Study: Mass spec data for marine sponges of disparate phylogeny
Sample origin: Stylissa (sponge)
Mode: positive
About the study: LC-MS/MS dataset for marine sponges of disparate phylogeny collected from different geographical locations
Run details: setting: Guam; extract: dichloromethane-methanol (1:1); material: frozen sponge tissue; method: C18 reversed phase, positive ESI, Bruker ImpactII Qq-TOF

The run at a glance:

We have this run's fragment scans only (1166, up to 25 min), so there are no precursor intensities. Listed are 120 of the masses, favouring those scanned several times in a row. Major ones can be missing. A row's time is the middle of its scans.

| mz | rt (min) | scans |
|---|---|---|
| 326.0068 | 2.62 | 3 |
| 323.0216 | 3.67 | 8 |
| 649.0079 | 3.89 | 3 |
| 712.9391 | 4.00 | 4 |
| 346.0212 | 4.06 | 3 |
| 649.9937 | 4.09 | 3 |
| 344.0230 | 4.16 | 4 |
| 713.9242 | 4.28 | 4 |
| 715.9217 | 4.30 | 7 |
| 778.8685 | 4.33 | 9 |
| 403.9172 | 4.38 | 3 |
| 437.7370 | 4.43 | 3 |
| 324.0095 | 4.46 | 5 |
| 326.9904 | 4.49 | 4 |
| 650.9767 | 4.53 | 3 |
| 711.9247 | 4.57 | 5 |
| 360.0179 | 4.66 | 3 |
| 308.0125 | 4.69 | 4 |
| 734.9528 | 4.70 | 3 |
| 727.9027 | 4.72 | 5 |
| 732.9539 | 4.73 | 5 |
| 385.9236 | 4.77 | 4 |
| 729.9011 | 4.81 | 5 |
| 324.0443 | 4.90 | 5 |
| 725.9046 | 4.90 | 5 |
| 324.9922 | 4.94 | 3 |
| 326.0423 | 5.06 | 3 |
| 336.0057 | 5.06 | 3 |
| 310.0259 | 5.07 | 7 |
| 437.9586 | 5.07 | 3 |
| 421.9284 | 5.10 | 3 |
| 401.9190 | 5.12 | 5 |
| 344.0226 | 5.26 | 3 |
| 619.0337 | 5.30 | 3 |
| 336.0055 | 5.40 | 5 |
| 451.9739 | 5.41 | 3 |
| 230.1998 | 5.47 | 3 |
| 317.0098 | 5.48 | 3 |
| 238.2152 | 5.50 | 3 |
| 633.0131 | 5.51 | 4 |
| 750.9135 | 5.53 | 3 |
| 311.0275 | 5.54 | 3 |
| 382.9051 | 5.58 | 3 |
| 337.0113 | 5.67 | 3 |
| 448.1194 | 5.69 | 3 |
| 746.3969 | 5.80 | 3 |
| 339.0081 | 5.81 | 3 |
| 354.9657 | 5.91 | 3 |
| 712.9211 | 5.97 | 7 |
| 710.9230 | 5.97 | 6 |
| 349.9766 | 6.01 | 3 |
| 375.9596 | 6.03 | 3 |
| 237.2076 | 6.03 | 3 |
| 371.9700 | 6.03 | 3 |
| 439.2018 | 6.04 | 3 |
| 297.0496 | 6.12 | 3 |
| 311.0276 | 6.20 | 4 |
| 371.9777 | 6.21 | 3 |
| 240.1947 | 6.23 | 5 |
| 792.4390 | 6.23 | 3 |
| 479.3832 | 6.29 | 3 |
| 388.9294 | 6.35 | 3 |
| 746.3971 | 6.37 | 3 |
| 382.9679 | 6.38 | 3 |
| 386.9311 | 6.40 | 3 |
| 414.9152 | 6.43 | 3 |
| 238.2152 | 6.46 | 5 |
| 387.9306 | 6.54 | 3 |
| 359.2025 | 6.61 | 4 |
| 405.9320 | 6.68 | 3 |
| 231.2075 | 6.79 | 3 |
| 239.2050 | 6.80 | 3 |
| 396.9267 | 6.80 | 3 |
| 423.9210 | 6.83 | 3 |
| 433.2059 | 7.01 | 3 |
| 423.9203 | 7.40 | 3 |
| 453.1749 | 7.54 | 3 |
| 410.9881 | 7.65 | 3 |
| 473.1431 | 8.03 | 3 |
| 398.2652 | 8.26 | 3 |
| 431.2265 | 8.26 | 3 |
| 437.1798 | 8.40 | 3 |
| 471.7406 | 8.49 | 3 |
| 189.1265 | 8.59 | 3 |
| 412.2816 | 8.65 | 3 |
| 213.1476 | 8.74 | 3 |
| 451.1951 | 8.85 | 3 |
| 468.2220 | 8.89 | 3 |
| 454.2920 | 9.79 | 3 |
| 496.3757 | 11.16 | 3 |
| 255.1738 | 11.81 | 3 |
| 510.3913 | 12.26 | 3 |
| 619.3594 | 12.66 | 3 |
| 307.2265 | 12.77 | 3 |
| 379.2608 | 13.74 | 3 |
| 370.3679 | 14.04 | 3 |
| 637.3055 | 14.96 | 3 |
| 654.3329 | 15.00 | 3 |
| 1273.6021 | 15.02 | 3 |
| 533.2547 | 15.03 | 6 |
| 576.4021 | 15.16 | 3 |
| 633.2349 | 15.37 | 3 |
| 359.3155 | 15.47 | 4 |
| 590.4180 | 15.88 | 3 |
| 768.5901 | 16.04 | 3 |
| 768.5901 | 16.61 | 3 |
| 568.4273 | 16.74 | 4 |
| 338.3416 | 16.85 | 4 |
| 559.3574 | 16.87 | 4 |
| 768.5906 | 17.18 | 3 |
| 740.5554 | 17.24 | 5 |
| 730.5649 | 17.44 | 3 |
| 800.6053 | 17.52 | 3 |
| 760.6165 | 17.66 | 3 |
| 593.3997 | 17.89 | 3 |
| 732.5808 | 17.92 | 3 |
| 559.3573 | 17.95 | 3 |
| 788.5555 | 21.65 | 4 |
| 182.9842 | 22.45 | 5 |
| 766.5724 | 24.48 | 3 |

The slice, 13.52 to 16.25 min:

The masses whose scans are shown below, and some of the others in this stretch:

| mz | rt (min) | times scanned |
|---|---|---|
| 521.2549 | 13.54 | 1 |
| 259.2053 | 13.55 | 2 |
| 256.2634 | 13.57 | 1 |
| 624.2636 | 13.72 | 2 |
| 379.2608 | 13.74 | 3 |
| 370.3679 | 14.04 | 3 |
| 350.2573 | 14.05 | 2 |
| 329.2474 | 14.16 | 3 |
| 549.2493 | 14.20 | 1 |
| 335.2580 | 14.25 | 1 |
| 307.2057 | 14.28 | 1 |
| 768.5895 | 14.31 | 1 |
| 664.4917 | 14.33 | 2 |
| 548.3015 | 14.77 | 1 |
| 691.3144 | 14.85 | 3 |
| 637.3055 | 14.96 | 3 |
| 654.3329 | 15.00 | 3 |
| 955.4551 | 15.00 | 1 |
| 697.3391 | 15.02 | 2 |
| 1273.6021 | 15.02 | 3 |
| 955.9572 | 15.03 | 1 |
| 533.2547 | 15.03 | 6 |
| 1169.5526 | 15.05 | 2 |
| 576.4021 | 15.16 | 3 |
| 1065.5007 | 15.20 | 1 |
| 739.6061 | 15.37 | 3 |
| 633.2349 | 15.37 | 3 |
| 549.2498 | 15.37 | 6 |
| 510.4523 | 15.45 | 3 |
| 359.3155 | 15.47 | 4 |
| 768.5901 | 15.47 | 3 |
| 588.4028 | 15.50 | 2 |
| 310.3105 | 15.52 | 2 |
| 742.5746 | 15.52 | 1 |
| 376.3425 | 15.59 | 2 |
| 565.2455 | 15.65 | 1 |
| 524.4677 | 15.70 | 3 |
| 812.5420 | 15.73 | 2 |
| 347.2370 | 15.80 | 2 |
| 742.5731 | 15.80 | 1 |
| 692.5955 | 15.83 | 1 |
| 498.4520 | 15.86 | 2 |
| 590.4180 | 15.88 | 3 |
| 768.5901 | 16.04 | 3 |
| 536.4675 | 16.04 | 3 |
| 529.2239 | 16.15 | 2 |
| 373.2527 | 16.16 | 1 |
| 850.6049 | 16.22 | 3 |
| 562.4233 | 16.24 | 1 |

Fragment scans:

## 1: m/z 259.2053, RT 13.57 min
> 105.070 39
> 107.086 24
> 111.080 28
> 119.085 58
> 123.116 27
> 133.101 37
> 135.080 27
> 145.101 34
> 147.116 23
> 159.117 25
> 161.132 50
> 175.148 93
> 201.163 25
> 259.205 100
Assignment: The ion is C18H27O+. Confidence 1.00.
Peaks:
m/z 105.070 C8H9+
m/z 107.086 C8H11+
m/z 111.080 C7H11O+
m/z 119.085 C9H11+
m/z 123.116 C9H15+
m/z 133.101 C10H13+
m/z 135.080 C9H11O+
m/z 145.101 C11H13+
m/z 147.116 C11H15+
m/z 159.117 C12H15+
m/z 161.132 C12H17+
m/z 175.148 C13H19+
m/z 201.163 C15H21+
m/z 259.205 precursor

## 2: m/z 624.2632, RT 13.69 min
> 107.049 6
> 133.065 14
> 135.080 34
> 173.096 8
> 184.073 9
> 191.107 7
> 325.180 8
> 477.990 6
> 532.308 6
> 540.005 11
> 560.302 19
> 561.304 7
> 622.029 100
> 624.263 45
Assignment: Fragments with one fitting formula: 135.080 C9H11O+, 107.049 C7H7O+.

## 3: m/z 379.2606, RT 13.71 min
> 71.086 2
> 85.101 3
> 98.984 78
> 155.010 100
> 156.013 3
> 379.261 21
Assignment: C19H40O5P+; most likely C19H39O5P as [M+H]+. No structure assigned. Confidence 0.97.
Peaks:
m/z 98.984 H4O4P+
m/z 155.010 C3H8O5P+
m/z 379.261 precursor

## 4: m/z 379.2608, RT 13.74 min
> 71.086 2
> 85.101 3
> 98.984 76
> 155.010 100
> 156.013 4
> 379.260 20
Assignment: Ion formula probably C19H40O5P+. Confidence 0.60.
Peaks:
m/z 98.984 H4O4P+
m/z 155.010 C3H8O5P+
m/z 379.260 precursor

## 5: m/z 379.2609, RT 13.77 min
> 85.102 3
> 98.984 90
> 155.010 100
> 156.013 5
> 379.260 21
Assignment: Ion formula probably C19H40O5P+. Confidence 0.60.
Peaks:
m/z 98.984 H4O4P+
m/z 155.010 C3H8O5P+
m/z 379.260 precursor

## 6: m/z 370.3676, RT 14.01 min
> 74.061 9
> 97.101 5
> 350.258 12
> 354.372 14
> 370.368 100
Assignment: Ion formula probably C23H48NO2+.

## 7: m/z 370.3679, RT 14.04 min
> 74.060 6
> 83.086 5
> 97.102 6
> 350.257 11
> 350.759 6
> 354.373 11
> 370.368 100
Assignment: Ion formula probably C23H48NO2+.

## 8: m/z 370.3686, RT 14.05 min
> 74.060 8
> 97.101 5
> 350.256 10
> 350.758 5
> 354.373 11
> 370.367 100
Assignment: Ion formula probably C23H48NO2+.

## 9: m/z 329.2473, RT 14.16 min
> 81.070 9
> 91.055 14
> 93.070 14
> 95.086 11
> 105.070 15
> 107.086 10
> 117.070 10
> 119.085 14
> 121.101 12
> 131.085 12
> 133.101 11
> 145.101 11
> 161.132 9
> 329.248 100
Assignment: The ion is C22H33O2+. Confidence 1.00.
Peaks:
m/z 81.070 C6H9+
m/z 91.055 C7H7+
m/z 93.070 C7H9+
m/z 95.086 C7H11+
m/z 105.070 C8H9+
m/z 107.086 C8H11+
m/z 117.070 C9H9+
m/z 119.085 C9H11+
m/z 121.101 C9H13+
m/z 131.085 C10H11+
m/z 133.101 C10H13+
m/z 145.101 C11H13+
m/z 161.132 C12H17+
m/z 329.248 precursor

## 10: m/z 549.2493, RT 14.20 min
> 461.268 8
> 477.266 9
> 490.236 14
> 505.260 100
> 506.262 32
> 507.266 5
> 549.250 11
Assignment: C33H33N4O4+; most likely C33H32N4O4 as [M+H]+. No structure assigned. Confidence 0.88. Likely class: Tetrapyrroles and derivatives.
Peaks:
m/z 461.268 C31H33N4+
m/z 477.266 C31H33N4O+
m/z 505.260 C32H33N4O2+
m/z 549.250 precursor
Structure candidates for C33H32N4O4 [M+H]+, most likely first:
CCC1=C(C)C2=NC1=CC1=NC3=C4C5=NC(=CC6=NC(=C2)C(CC)=C6C)C(C)C5CCC(=O)C4(O)OC(=O)C3=C1C (in silico) (0.14)
not listed (0.86)

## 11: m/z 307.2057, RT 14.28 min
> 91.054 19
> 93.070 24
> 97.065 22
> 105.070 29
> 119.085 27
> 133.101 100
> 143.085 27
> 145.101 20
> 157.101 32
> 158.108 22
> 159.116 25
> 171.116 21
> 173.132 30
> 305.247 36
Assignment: The ion is C22H27O+. Confidence 0.99.
Peaks:
m/z 91.054 C7H7+
m/z 93.070 C7H9+
m/z 97.065 C6H9O+
m/z 105.070 C8H9+
m/z 119.085 C9H11+
m/z 133.101 C10H13+
m/z 143.085 C11H11+
m/z 145.101 C11H13+
m/z 157.101 C12H13+
m/z 158.108 C12H14+•
m/z 159.116 C12H15+
m/z 171.116 C13H15+
m/z 173.132 C13H17+

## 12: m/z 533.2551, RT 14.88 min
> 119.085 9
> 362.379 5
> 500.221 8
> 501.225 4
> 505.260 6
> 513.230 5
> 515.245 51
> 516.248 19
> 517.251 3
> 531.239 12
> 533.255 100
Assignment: C33H33N4O3+; most likely C33H32N4O3 as [M+H]+. No structure assigned. Confidence 0.78.
Peaks:
m/z 119.085 C9H11+
m/z 500.221 C32H28N4O2+•
m/z 505.260 C32H33N4O2+
m/z 515.245 C33H31N4O2+
m/z 533.255 precursor

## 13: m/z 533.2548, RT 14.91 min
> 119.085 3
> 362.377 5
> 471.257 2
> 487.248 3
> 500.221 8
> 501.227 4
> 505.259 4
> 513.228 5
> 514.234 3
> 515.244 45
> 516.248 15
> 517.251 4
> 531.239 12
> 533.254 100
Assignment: C33H33N4O3+; most likely C33H32N4O3 as [M+H]+. No structure assigned. A better scan would help confirm this. Confidence 0.74.
Peaks:
m/z 119.085 C9H11+
m/z 487.248 C32H31N4O+
m/z 500.221 C32H28N4O2+•
m/z 505.259 C32H33N4O2+
m/z 515.244 C33H31N4O2+
m/z 533.254 precursor

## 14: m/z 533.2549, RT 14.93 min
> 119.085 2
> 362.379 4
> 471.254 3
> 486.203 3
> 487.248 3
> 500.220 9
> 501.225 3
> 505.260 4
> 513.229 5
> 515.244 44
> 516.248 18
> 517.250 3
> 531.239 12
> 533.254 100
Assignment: C33H33N4O3+; most likely C33H32N4O3 as [M+H]+. No structure assigned. A better scan would help confirm this. Confidence 0.74.
Peaks:
m/z 119.085 C9H11+
m/z 471.254 C32H31N4+
m/z 487.248 C32H31N4O+
m/z 500.220 C32H28N4O2+•
m/z 505.260 C32H33N4O2+
m/z 515.244 C33H31N4O2+
m/z 533.254 precursor

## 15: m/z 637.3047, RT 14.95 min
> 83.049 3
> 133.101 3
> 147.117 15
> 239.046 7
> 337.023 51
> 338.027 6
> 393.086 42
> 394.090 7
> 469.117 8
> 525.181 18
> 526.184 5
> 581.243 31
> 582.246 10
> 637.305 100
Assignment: Ion formula probably C33H51O8P2+. Confidence 0.58.
Peaks:
m/z 83.049 C5H7O+
m/z 133.101 C10H13+
m/z 147.117 C11H15+
m/z 239.046 C11H12O4P+
m/z 337.023 C11H15O8P2+
m/z 393.086 C15H23O8P2+
m/z 469.117 C21H27O8P2+
m/z 525.181 C25H35O8P2+
m/z 581.243 C29H43O8P2+
m/z 637.305 precursor
Structure candidates for C33H50O8P2 [M+H]+, most likely first:
CC(C)(C)c1ccc(OP2(=O)OCC3(CO2)COP(=O)(Oc2ccc(C(C)(C)C)cc2C(C)(C)C)OC3)c(C(C)(C)C)c1 (0.47)
not listed (0.53)

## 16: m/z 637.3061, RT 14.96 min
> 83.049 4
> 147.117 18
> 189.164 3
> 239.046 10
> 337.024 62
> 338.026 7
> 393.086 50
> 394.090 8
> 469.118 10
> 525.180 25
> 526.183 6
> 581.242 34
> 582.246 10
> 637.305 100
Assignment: Ion formula probably C33H51O8P2+. Confidence 0.58.
Peaks:
m/z 83.049 C5H7O+
m/z 147.117 C11H15+
m/z 189.164 C14H21+
m/z 239.046 C11H12O4P+
m/z 337.024 C11H15O8P2+
m/z 393.086 C15H23O8P2+
m/z 469.118 C21H27O8P2+
m/z 525.180 C25H35O8P2+
m/z 581.242 C29H43O8P2+
m/z 637.305 precursor
Structure candidates for C33H50O8P2 [M+H]+, most likely first:
CC(C)(C)c1ccc(OP2(=O)OCC3(CO2)COP(=O)(Oc2ccc(C(C)(C)C)cc2C(C)(C)C)OC3)c(C(C)(C)C)c1 (0.47)
not listed (0.53)

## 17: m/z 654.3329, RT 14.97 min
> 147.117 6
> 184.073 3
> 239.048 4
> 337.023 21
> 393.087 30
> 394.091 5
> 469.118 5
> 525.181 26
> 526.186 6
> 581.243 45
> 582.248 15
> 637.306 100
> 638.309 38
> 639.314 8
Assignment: Ion formula probably C33H54NO8P2+. The call may need more than this one scan. Confidence 0.55.
Peaks:
m/z 147.117 C11H15+
m/z 337.023 C11H15O8P2+
m/z 393.087 C15H23O8P2+
m/z 469.118 C21H27O8P2+
m/z 525.181 C25H35O8P2+
m/z 581.243 C29H43O8P2+
m/z 637.306 C33H51O8P2+
Structure candidates for C33H50O8P2 [M+NH4]+, most likely first:
CC(C)(C)c1ccc(OP2(=O)OCC3(CO2)COP(=O)(Oc2ccc(C(C)(C)C)cc2C(C)(C)C)OC3)c(C(C)(C)C)c1 (0.30)
not listed (0.70)

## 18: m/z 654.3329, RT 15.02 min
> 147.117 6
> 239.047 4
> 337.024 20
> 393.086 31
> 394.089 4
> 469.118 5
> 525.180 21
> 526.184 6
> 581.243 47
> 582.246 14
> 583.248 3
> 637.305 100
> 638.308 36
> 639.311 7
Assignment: Ion formula probably C33H54NO8P2+. The call may need more than this one scan. Confidence 0.53.
Peaks:
m/z 147.117 C11H15+
m/z 239.047 C11H12O4P+
m/z 337.024 C11H15O8P2+
m/z 393.086 C15H23O8P2+
m/z 469.118 C21H27O8P2+
m/z 525.180 C25H35O8P2+
m/z 581.243 C29H43O8P2+
m/z 637.305 C33H51O8P2+
Structure candidates for C33H50O8P2 [M+NH4]+, most likely first:
CC(C)(C)c1ccc(OP2(=O)OCC3(CO2)COP(=O)(Oc2ccc(C(C)(C)C)cc2C(C)(C)C)OC3)c(C(C)(C)C)c1 (0.25)
not listed (0.75)

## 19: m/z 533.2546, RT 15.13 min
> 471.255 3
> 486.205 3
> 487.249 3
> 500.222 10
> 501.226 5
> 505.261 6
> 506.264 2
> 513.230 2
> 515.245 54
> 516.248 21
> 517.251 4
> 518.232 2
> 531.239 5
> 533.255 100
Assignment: Ion formula probably C33H33N4O3+. Confidence 0.60.
Peaks:
m/z 471.255 C32H31N4+
m/z 487.249 C32H31N4O+
m/z 500.222 C32H28N4O2+•
m/z 505.261 C32H33N4O2+
m/z 515.245 C33H31N4O2+
m/z 533.255 precursor

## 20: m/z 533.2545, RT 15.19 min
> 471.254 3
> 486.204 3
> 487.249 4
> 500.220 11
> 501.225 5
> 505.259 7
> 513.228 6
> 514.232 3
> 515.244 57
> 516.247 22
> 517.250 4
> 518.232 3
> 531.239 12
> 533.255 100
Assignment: Ion formula probably C33H33N4O3+. Confidence 0.60.
Peaks:
m/z 471.254 C32H31N4+
m/z 487.249 C32H31N4O+
m/z 500.220 C32H28N4O2+•
m/z 505.259 C32H33N4O2+
m/z 515.244 C33H31N4O2+
m/z 533.255 precursor

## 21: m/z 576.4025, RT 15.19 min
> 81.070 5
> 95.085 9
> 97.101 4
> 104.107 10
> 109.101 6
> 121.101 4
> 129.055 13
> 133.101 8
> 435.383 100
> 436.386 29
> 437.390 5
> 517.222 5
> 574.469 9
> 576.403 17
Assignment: C30H59NO7P+; most likely C30H58NO7P as [M+H]+. No structure assigned. Confidence 0.96.
Peaks:
m/z 81.070 C6H9+
m/z 95.085 C7H11+
m/z 97.101 C7H13+
m/z 104.107 C5H14NO+
m/z 109.101 C8H13+
m/z 121.101 C9H13+
m/z 129.055 C6H9O3+
m/z 133.101 C10H13+
m/z 435.383 C28H51O3+
m/z 576.403 precursor

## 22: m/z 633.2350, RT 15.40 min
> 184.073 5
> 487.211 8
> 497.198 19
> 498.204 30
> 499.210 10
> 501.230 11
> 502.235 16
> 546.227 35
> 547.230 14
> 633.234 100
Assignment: Tentative formulas, best first: C32H41O11S+, score 0.08.

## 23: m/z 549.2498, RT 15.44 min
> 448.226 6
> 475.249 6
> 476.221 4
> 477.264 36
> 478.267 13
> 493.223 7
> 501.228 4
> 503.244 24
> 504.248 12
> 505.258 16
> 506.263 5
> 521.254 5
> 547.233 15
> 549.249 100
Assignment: C33H33N4O4+; most likely C33H32N4O4 as [M+H]+. No structure assigned. Confidence 0.80. Likely class: Tetrapyrroles and derivatives.
Peaks:
m/z 448.226 C31H30NO2+
m/z 475.249 C31H31N4O+
m/z 476.221 C32H30NO3+
m/z 477.264 C31H33N4O+
m/z 493.223 C30H29N4O3+
m/z 501.228 C32H29N4O2+
m/z 503.244 C32H31N4O2+
m/z 505.258 C32H33N4O2+
m/z 521.254 C32H33N4O3+
m/z 549.249 precursor
Structure candidates for C33H32N4O4 [M+H]+, most likely first:
C=Cc1c(C)c2cc3nc4c5c6nc(cc7[nH]c(cc1[nH]2)c(C)c7CC)C(C)=C6C(=O)OC5(O)C(=O)CCC4C3C (0.10)
C=CC1=C(C)c2cc3[nH]c(c4c5[nH]c(cc6nc(cc1n2)C(C)=C6CC)c(C)c5C(=O)OC4=O)C(CCC=O)C3C (in silico) (0.09)
not listed (0.81)

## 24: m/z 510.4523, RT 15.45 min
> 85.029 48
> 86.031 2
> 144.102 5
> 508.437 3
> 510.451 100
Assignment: The ion is C31H60NO4+. Confidence 0.98.
Peaks:
m/z 85.029 C4H5O2+
m/z 144.102 C7H14NO2+
m/z 510.451 precursor

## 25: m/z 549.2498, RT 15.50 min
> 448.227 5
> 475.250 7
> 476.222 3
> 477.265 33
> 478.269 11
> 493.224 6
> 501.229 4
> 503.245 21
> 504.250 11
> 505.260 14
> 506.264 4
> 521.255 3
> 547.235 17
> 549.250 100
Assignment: C33H33N4O4+; most likely C33H32N4O4 as [M+H]+. No structure assigned. Confidence 0.80.
Peaks:
m/z 448.227 C31H30NO2+
m/z 476.222 C32H30NO3+
m/z 477.265 C31H33N4O+
m/z 501.229 C32H29N4O2+
m/z 503.245 C32H31N4O2+
m/z 505.260 C32H33N4O2+
m/z 521.255 C32H33N4O3+
m/z 549.250 precursor
Structure candidates for C33H32N4O4 [M+H]+, most likely first:
C=Cc1c(C)c2cc3nc4c5c6nc(cc7[nH]c(cc1[nH]2)c(C)c7CC)C(C)=C6C(=O)OC5(O)C(=O)CCC4C3C (0.10)
C=CC1=C(C)c2cc3[nH]c(c4c5[nH]c(cc6nc(cc1n2)C(C)=C6CC)c(C)c5C(=O)OC4=O)C(CCC=O)C3C (in silico) (0.09)
not listed (0.81)

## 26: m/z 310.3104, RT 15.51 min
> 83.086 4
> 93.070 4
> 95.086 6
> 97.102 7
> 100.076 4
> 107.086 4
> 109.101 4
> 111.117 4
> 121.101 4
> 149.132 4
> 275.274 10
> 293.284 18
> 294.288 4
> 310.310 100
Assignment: C20H40NO+; most likely C20H39NO as [M+H]+. No structure assigned. Confidence 0.82.
Peaks:
m/z 83.086 C6H11+
m/z 93.070 C7H9+
m/z 95.086 C7H11+
m/z 97.102 C7H13+
m/z 100.076 C5H10NO+
m/z 107.086 C8H11+
m/z 109.101 C8H13+
m/z 111.117 C8H15+
m/z 121.101 C9H13+
m/z 149.132 C11H17+
m/z 275.274 C20H35+
m/z 293.284 C20H37O+
m/z 310.310 precursor

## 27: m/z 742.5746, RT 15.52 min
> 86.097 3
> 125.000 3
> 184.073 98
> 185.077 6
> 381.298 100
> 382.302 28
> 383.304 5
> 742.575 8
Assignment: [M+H]+ of PC O-34:3, C42H80NO7P (rule-based lipid annotation).
Peaks:
m/z 184.073 C5H15NO4P+
m/z 381.298 C23H41O4+
m/z 742.575 precursor

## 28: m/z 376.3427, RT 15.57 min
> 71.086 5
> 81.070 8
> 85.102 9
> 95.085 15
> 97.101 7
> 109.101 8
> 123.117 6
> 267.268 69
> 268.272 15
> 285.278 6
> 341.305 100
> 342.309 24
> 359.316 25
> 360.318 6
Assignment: Likely the lipid MG 18:0 (C21H42O4, [M+NH4]+). Confidence 0.75.
Peaks:
m/z 71.086 C5H11+
m/z 81.070 C6H9+
m/z 85.102 C6H13+
m/z 95.085 C7H11+
m/z 97.101 C7H13+
m/z 109.101 C8H13+
m/z 123.117 C9H15+
m/z 267.268 C18H35O+
m/z 285.278 C18H37O2+
m/z 341.305 C21H41O3+
m/z 359.316 C21H43O4+

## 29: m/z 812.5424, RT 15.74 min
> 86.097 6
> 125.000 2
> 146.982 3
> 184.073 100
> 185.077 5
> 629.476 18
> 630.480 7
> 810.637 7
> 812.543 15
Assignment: C44H79NO10P+; most likely C44H78NO10P as [M+H]+. No structure assigned. A better scan would help confirm this. Confidence 0.72.
Peaks:
m/z 86.097 C5H12N+
m/z 184.073 C5H15NO4P+
m/z 812.543 precursor

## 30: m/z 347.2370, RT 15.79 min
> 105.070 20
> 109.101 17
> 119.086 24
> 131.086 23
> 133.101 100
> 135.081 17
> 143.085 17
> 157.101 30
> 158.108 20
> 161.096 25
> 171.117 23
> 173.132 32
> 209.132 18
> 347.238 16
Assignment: Level 4: C25H31O+.
Peaks:
m/z 105.070 C8H9+
m/z 109.101 C8H13+
m/z 119.086 C9H11+
m/z 131.086 C10H11+
m/z 133.101 C10H13+
m/z 135.081 C9H11O+
m/z 143.085 C11H11+
m/z 157.101 C12H13+
m/z 158.108 C12H14+•
m/z 161.096 C11H13O+
m/z 171.117 C13H15+
m/z 173.132 C13H17+
m/z 209.132 C16H17+
m/z 347.238 precursor

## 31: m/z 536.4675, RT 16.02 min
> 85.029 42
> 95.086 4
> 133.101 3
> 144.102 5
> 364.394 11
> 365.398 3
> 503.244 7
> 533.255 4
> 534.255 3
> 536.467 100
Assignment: A weak lead: CAR 26:2, C33H61NO4, [M+H]+. Confidence 0.60.
Peaks:
m/z 85.029 C4H5O2+
m/z 95.086 C7H11+
m/z 133.101 C10H13+
m/z 144.102 C7H14NO2+
m/z 364.394 C25H50N+
m/z 536.467 precursor

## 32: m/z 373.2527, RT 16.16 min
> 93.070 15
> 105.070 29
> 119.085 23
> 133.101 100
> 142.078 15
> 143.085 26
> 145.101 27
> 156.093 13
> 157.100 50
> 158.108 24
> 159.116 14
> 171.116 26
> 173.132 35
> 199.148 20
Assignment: Formula only (level 4): ion C27H33O+; adduct uncertain.
Peaks:
m/z 93.070 C7H9+
m/z 105.070 C8H9+
m/z 119.085 C9H11+
m/z 133.101 C10H13+
m/z 142.078 C11H10+•
m/z 143.085 C11H11+
m/z 145.101 C11H13+
m/z 156.093 C12H12+•
m/z 157.100 C12H13+
m/z 159.116 C12H15+
m/z 171.116 C13H15+
m/z 173.132 C13H17+
m/z 199.148 C15H19+

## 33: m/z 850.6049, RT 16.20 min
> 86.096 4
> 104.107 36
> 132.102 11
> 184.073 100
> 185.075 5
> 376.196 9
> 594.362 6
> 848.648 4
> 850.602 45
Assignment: Fragments with one fitting formula: 132.102 C6H14NO2+, 104.107 C5H14NO+. Commonly read as 104.107 (choline), though other structures fit.

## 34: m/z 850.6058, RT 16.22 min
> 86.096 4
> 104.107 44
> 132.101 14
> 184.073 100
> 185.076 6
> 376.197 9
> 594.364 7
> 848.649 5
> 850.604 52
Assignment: Fragments with one fitting formula: 132.101 C6H14NO2+, 104.107 C5H14NO+. Commonly read as 104.107 (choline), though other structures fit.

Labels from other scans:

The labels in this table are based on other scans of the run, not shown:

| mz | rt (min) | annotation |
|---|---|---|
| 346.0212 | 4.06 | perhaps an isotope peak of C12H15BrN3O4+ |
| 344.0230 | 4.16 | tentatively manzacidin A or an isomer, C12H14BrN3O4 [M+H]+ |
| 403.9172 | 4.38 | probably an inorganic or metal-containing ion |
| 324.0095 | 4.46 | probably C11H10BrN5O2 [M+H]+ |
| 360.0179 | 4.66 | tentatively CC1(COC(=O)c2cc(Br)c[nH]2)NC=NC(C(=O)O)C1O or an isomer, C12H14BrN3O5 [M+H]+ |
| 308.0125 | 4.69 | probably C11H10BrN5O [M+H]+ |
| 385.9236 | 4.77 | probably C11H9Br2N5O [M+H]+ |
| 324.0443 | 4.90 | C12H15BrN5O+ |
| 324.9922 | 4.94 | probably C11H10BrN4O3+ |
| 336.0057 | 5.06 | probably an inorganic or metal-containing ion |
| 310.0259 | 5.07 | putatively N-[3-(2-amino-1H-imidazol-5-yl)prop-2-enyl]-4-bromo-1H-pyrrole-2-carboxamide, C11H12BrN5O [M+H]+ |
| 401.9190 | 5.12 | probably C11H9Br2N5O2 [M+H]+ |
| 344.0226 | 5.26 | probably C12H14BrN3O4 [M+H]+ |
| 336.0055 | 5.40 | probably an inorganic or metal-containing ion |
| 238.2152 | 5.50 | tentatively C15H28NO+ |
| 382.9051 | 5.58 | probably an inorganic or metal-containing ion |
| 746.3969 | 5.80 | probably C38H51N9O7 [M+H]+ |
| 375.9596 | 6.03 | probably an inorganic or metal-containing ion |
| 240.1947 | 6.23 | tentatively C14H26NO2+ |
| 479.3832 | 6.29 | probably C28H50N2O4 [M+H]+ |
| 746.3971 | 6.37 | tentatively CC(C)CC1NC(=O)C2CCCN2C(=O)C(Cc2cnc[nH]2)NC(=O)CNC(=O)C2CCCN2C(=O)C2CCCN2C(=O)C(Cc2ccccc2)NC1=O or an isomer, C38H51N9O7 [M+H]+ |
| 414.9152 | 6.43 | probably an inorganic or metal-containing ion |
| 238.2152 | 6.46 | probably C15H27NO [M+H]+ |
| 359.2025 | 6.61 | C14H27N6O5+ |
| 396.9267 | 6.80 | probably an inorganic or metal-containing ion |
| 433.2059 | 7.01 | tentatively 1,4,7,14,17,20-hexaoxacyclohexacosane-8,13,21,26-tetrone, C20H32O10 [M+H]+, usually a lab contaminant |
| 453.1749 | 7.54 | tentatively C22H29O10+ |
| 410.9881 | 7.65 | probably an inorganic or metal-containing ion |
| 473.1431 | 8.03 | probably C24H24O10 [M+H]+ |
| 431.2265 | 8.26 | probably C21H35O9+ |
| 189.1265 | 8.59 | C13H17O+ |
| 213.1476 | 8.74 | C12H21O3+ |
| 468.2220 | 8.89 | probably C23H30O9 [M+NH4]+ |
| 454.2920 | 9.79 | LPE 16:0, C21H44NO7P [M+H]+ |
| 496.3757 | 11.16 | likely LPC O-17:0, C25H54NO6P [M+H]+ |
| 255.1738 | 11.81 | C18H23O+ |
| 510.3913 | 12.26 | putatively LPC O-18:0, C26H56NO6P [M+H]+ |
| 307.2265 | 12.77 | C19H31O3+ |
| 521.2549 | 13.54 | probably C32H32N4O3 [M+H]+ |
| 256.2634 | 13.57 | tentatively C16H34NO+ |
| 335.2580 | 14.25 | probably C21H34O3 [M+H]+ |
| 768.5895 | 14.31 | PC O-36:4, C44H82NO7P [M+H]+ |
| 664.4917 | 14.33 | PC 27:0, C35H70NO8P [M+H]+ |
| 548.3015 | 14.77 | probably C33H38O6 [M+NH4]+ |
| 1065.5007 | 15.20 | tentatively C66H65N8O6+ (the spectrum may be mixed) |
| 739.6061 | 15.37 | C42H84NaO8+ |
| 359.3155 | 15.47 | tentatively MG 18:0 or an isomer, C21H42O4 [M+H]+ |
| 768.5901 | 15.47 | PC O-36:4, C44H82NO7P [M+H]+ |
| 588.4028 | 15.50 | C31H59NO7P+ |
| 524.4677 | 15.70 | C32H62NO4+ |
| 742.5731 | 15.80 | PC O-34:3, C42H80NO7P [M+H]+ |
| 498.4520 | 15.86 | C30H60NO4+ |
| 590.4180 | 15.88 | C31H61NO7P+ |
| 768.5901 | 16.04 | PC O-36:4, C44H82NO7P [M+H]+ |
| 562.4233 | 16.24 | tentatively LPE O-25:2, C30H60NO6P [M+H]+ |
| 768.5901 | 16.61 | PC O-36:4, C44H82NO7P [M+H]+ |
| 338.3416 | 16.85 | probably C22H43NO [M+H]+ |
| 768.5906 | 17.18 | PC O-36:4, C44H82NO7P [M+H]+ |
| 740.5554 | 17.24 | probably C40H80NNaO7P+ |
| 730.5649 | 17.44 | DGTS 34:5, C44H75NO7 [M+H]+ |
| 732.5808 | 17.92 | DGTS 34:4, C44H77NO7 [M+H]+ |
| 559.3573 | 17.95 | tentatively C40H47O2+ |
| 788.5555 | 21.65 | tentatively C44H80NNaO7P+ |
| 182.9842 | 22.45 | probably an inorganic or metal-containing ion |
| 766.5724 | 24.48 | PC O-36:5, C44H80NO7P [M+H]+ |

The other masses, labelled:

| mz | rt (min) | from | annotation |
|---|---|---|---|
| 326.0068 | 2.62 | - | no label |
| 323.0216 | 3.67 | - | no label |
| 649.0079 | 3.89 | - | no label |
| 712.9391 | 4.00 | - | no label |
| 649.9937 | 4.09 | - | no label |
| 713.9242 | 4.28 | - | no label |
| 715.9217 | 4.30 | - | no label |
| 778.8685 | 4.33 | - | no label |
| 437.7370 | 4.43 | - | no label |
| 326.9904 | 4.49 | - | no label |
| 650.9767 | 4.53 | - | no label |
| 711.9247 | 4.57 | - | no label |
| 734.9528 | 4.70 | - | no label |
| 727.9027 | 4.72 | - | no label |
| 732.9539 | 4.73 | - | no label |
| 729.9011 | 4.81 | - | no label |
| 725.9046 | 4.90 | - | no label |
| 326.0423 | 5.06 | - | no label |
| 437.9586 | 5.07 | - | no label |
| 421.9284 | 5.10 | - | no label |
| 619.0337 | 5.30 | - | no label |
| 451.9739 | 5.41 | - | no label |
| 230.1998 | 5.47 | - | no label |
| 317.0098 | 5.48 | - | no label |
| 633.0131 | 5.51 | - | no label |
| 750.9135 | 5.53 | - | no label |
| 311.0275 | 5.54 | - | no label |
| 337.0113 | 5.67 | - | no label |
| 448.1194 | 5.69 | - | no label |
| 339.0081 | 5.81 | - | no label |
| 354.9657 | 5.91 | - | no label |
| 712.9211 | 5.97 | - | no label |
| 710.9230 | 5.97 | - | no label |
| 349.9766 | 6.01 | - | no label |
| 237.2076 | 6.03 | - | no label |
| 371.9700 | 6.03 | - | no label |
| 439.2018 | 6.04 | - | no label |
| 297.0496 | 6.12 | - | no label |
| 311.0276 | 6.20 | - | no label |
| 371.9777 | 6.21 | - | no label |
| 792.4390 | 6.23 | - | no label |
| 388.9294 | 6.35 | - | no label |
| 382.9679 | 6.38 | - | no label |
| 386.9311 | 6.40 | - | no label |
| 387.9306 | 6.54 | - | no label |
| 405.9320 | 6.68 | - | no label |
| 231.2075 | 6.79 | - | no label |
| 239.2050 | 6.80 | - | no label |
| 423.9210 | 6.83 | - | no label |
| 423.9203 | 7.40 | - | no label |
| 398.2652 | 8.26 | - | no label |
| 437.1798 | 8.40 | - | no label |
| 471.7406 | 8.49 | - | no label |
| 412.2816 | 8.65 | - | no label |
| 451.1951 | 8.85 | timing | probably [M+H]+ of the molecule that gives 468.2220 (C23H30O9) |
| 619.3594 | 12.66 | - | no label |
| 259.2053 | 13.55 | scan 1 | C18H27O+ |
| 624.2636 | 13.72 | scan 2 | no label |
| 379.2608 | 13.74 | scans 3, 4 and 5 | probably C19H39O5P [M+H]+ |
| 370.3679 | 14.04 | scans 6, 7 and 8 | tentatively C23H48NO2+ |
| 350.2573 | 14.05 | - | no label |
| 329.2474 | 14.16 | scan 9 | C22H33O2+ |
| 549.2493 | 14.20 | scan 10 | probably C33H32N4O4 [M+H]+ |
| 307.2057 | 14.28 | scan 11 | C22H27O+ |
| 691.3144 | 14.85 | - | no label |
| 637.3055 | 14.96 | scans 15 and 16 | tentatively C33H51O8P2+ |
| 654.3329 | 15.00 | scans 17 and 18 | tentatively C33H54NO8P2+ |
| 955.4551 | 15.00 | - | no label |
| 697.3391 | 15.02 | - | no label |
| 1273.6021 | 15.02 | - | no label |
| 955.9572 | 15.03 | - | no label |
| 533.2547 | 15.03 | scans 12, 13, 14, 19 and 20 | probably C33H32N4O3 [M+H]+ |
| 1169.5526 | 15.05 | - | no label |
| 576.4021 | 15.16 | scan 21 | probably C30H58NO7P [M+H]+ |
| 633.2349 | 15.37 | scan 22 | no label |
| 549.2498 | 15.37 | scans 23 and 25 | probably C33H32N4O4 [M+H]+ |
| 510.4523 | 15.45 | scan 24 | C31H60NO4+ |
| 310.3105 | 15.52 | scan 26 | probably C20H39NO [M+H]+ |
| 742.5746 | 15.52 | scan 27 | PC O-34:3, C42H80NO7P [M+H]+ |
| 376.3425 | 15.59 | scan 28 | likely MG 18:0, C21H42O4 [M+NH4]+ |
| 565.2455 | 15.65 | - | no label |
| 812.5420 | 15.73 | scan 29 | probably C44H78NO10P [M+H]+ |
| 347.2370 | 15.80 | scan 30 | C25H31O+ |
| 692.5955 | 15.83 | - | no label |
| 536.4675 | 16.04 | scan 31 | tentatively CAR 26:2, C33H61NO4 [M+H]+ |
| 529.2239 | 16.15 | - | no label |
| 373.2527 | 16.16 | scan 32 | C27H33O+ |
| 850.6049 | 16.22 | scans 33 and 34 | no label |
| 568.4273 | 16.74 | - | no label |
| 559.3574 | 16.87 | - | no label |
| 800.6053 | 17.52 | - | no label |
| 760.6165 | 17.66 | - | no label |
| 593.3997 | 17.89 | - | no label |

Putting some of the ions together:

- At 8.89 min, 2 masses probably come from one molecule, C23H30O9: 468.2220 [M+NH4]+ and 451.1951 [M+H]+.